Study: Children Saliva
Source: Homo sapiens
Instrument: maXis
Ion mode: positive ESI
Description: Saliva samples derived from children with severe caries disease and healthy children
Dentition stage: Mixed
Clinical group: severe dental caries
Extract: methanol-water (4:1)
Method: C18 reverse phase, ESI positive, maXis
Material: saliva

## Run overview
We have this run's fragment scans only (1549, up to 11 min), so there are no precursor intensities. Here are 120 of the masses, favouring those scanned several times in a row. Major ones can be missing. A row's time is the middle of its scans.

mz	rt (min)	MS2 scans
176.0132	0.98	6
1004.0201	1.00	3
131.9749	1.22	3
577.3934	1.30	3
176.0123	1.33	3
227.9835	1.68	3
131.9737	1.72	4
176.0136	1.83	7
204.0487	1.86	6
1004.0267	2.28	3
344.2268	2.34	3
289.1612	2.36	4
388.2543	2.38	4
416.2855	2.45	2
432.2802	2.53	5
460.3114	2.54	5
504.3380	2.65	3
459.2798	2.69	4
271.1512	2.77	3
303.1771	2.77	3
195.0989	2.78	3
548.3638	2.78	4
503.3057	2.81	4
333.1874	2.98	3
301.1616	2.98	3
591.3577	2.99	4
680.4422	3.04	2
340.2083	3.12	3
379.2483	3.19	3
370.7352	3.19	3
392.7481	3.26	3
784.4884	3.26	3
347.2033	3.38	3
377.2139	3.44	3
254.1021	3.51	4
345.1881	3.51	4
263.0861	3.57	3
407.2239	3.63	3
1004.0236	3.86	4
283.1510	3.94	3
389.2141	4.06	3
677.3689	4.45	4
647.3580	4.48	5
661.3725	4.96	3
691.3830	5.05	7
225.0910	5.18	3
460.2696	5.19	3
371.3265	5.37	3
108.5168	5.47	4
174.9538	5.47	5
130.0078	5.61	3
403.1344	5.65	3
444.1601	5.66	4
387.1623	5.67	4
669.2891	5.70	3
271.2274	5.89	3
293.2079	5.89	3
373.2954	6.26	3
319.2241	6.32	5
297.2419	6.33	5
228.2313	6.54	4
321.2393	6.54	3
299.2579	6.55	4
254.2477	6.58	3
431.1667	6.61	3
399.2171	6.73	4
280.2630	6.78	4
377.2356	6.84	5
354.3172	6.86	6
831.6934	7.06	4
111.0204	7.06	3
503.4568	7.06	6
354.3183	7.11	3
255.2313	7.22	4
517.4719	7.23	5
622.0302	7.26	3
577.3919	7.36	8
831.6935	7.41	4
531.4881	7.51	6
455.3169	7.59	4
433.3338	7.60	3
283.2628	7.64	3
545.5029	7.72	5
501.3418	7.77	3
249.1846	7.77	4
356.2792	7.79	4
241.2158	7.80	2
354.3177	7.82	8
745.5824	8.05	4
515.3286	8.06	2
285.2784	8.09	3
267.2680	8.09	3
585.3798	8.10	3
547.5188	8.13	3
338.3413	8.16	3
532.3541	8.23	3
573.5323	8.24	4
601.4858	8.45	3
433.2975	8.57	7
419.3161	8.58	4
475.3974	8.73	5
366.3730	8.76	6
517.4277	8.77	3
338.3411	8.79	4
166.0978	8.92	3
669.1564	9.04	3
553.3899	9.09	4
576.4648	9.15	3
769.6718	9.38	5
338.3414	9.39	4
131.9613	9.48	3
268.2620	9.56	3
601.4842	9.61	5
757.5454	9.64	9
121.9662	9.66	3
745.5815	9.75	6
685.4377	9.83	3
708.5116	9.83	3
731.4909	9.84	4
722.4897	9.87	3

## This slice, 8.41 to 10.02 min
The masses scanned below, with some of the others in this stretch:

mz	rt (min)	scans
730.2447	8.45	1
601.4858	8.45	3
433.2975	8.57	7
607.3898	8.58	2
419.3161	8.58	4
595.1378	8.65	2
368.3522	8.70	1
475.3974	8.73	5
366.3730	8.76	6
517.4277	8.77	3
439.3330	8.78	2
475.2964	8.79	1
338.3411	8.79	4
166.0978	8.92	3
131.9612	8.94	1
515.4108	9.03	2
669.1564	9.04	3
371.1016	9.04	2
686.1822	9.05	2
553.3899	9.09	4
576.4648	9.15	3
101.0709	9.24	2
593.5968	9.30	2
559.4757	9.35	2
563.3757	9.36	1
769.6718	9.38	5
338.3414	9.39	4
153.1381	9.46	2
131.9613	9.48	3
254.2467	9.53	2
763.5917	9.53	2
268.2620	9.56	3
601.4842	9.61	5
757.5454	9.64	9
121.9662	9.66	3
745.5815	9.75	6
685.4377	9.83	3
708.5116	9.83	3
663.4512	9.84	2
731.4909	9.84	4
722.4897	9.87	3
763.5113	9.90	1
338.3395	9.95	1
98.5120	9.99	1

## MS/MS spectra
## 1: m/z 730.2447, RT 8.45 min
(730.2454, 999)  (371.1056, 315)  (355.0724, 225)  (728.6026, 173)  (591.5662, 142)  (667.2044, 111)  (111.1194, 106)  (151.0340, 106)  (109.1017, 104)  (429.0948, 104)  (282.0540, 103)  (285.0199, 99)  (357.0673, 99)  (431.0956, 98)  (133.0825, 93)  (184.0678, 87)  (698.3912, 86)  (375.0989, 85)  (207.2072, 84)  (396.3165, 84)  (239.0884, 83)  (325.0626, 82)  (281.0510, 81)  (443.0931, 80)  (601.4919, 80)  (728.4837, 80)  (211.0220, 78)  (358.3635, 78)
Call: Fragments with one fitting formula: 109.1017 C8H13+. Formula: undetermined. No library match.

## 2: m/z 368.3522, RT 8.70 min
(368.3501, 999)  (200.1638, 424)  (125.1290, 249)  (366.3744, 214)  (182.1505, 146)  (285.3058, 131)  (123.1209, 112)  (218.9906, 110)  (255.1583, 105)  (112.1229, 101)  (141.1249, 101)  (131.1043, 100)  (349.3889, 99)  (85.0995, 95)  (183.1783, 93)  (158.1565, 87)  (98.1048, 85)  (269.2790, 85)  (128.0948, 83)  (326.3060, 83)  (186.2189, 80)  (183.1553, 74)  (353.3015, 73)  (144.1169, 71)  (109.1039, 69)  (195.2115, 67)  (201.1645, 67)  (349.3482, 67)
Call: Ion formula probably C23H46NO2+.

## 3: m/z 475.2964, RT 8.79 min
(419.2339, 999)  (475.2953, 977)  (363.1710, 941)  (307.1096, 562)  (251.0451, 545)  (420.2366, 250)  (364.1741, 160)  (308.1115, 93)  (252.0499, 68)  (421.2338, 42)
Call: C28H44O4P+; most likely C28H43O4P as [M+H]+. No structure assigned. Estimated probability 0.96. Likely class: Organic phosphoric acids and derivatives.
Chance of each structure for C28H43O4P [M+H]+:
- bis(2,4-ditert-butylphenyl) hydrogen phosphate, CC(C)(C)c1ccc(OP(=O)(O)Oc2ccc(C(C)(C)C)cc2C(C)(C)C)c(C(C)(C)C)c1 (0.35)
- not listed (0.65)
Peak formulas, by exact mass:
- 251.0451 = C12H12O4P+
- 307.1096 = C16H20O4P+
- 363.1710 = C20H28O4P+
- 419.2339 = C24H36O4P+
- 475.2953 = C28H44O4P+ (precursor)

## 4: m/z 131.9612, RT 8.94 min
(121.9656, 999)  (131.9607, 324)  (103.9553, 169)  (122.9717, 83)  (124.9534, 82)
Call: Reads as inorganic or metal-containing ion. Estimated probability 0.80.

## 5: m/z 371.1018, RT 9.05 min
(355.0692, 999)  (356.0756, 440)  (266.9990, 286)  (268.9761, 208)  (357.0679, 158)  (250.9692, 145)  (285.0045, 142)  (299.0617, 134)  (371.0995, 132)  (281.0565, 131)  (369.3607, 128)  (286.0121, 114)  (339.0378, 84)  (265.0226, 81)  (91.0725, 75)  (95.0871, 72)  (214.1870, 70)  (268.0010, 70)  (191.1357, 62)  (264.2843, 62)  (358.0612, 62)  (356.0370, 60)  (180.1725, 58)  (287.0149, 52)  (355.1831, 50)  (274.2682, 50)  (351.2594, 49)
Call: Reads as siloxane background ion. This scan alone may not settle the call. Estimated probability 0.93.

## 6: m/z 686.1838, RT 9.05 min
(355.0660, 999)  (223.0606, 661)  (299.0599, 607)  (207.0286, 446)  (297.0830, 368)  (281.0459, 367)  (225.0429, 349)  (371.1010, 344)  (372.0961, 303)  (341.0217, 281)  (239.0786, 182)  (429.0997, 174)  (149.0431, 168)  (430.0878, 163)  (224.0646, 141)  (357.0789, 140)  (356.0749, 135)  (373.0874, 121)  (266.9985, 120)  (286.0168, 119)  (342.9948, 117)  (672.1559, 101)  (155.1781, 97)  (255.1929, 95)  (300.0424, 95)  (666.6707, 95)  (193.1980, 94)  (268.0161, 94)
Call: Reads as siloxane background ion. This scan alone may not settle the call. Estimated probability 0.93.

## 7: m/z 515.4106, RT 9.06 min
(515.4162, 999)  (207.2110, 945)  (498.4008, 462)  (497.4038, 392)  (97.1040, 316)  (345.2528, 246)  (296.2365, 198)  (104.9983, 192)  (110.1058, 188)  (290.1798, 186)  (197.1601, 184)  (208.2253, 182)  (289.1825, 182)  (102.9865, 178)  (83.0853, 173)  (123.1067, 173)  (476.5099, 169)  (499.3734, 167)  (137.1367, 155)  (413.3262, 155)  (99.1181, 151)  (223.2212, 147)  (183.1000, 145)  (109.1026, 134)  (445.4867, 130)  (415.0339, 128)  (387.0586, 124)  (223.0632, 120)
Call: Fragments with one fitting formula: 83.0853 C6H11+. Formula: undetermined. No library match.

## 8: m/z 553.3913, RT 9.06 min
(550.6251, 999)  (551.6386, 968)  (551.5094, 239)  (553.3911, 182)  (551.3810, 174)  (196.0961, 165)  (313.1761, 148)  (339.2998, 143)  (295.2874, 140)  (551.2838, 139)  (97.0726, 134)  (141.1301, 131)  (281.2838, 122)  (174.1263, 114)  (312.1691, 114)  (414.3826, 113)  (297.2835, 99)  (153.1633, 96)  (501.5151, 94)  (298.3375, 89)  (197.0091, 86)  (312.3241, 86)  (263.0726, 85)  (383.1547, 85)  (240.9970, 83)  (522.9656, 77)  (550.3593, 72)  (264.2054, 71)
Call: Ion formula probably C33H54NaO5+. This scan alone may not settle the call. Some main peaks are unassigned, so the spectrum may be mixed.

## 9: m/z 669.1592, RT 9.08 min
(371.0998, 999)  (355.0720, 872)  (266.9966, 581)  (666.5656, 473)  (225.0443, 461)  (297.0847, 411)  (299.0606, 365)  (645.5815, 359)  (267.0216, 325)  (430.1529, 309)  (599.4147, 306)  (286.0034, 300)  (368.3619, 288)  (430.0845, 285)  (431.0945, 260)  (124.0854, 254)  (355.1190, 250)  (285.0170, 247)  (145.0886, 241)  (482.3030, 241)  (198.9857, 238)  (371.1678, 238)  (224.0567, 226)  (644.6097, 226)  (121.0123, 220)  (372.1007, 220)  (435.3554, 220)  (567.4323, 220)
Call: Reads as siloxane background ion. This scan alone may not settle the call. Estimated probability 0.93.

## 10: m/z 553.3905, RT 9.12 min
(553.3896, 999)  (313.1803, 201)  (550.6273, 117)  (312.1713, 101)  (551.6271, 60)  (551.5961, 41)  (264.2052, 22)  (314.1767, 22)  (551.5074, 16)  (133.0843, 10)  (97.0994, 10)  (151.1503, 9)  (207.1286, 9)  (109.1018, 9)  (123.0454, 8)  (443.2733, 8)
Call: C30H58NaO5S+; most likely C30H58O5S as [M+Na]+. No structure assigned. Estimated probability 0.74.
Chance of each structure for C30H58O5S [M+Na]+:
- Didodecyl 3,3'-sulphinylbispropionate, CCCCCCCCCCCCOC(=O)CC[S+]([O-])CCC(=O)OCCCCCCCCCCCC (0.19)
- CCCCCCCCCCCCC(C(=O)OC)S(=O)C(CCCCCCCCCCCC)C(=O)OC (in silico) (0.06)
- COC(=O)CCCCCCCCCCCCCS(=O)CCCCCCCCCCCCCC(=O)OC (in silico) (0.03)
- not listed (0.72)
Peak formulas, by exact mass:
- 109.1018 = C8H13+
- 313.1803 = C15H30NaO3S+
- 553.3896 = C30H58NaO5S+ (precursor)

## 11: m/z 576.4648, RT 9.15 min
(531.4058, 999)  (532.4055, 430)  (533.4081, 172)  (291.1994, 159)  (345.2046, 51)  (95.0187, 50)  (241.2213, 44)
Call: Ion formula probably C32H66NO5S+. This scan alone may not settle the call. Estimated probability 0.72.
Peak formulas, by exact mass:
- 291.1994 = C15H31O3S+
- 531.4058 = C30H59O5S+
- 532.4055 = C29H58NO5S+

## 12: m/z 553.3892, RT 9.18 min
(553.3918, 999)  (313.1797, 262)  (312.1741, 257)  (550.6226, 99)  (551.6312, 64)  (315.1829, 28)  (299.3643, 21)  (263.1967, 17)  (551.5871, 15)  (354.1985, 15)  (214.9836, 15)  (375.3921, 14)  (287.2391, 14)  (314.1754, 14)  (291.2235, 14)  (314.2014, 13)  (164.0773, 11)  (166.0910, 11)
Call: C30H58NaO5S+; most likely C30H58O5S as [M+Na]+. No structure assigned. This scan alone may not settle the call. Estimated probability 0.72.
Chance of each structure for C30H58O5S [M+Na]+:
- Didodecyl 3,3'-sulphinylbispropionate, CCCCCCCCCCCCOC(=O)CC[S+]([O-])CCC(=O)OCCCCCCCCCCCC (0.14)
- CCCCCCCCCCCCC(C(=O)OC)S(=O)C(CCCCCCCCCCCC)C(=O)OC (in silico) (0.04)
- not listed (0.82)
Peak formulas, by exact mass:
- 263.1967 = C15H28NaO2+
- 287.2391 = C17H35OS+
- 313.1797 = C15H30NaO3S+
- 553.3918 = C30H58NaO5S+ (precursor)

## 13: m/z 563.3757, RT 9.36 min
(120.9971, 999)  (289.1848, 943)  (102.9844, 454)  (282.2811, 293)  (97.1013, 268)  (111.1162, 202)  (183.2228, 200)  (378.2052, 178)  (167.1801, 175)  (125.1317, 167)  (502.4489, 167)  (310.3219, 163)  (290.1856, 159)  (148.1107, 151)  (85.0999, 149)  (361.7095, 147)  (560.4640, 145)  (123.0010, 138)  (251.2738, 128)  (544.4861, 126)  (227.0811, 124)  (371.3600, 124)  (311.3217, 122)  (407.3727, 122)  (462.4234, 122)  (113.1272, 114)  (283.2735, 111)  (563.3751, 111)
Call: Fragments with one fitting formula: 167.1801 C12H23+, 125.1317 C9H17+, 111.1162 C8H15+, 97.1013 C7H13+. Formula: undetermined. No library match.

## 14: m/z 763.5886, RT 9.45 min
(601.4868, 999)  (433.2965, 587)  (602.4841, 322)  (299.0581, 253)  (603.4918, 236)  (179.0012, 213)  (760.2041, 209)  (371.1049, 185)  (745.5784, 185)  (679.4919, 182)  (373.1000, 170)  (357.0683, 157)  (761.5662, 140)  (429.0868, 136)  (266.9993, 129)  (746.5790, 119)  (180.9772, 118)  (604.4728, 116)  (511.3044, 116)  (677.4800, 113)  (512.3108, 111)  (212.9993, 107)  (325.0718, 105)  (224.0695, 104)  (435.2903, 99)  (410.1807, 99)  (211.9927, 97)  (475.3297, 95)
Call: Precursor loses H2O to 745.5784. Formula: undetermined. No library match.

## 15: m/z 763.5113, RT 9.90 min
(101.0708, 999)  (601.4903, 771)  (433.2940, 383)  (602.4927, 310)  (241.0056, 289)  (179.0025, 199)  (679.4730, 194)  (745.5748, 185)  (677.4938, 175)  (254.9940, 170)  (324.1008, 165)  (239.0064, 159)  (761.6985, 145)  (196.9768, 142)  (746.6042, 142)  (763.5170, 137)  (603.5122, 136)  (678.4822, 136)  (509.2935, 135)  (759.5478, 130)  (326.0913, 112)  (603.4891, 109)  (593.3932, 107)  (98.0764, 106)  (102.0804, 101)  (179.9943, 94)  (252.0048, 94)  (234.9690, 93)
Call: Fragments with one fitting formula: 101.0708 C4H9N2O+. Formula: undetermined. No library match.

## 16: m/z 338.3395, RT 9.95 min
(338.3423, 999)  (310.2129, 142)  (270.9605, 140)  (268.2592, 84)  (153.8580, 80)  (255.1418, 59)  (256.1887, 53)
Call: Ion formula probably C22H44NO+. This scan alone may not settle the call.

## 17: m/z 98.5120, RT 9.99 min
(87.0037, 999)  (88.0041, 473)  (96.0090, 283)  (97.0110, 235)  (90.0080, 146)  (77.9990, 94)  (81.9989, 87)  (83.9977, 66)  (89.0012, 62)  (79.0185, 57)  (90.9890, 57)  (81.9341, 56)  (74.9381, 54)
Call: Formula: undetermined. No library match.

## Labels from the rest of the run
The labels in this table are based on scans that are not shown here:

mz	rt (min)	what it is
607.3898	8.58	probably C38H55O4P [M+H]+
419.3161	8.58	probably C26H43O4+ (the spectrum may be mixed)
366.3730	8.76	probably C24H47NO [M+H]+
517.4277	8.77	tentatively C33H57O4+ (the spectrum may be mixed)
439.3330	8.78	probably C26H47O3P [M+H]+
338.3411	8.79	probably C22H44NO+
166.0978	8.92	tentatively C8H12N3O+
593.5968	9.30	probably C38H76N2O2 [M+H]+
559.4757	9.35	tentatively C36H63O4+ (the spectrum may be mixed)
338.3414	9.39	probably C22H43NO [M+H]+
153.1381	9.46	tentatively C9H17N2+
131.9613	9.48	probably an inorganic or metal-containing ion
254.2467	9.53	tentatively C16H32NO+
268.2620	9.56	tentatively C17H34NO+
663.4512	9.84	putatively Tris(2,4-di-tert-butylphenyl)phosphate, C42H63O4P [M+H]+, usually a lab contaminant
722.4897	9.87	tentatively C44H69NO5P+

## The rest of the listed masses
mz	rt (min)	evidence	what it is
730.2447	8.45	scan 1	unknown
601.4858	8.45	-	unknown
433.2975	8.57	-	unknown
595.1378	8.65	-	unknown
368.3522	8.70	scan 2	tentatively C23H46NO2+
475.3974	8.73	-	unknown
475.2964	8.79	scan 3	probably C28H43O4P [M+H]+
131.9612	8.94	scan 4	probably an inorganic or metal-containing ion
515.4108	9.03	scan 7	unknown
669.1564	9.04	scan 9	probably a siloxane background ion
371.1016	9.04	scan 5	probably a siloxane background ion
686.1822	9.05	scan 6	probably a siloxane background ion
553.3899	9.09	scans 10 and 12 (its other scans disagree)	probably C30H58O5S [M+Na]+
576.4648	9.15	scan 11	tentatively C32H66NO5S+
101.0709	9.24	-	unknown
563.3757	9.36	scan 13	unknown
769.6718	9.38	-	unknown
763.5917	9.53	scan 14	unknown
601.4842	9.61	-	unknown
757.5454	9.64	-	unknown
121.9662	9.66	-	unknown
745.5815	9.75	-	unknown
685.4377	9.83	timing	probably [M+Na]+ of the molecule that gives 663.4512 (putatively Tris(2,4-di-tert-butylphenyl)phosphate), usually a lab contaminant
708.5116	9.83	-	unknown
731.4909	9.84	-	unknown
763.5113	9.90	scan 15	unknown
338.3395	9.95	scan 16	tentatively C22H44NO+
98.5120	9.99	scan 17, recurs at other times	unknown (perhaps background, or a peak's tail)

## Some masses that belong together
- At 9.84 min, 2 masses probably come from one molecule, putatively Tris(2,4-di-tert-butylphenyl)phosphate (C42H63O4P), usually a lab contaminant: 663.4512 [M+H]+ and 685.4377 [M+Na]+.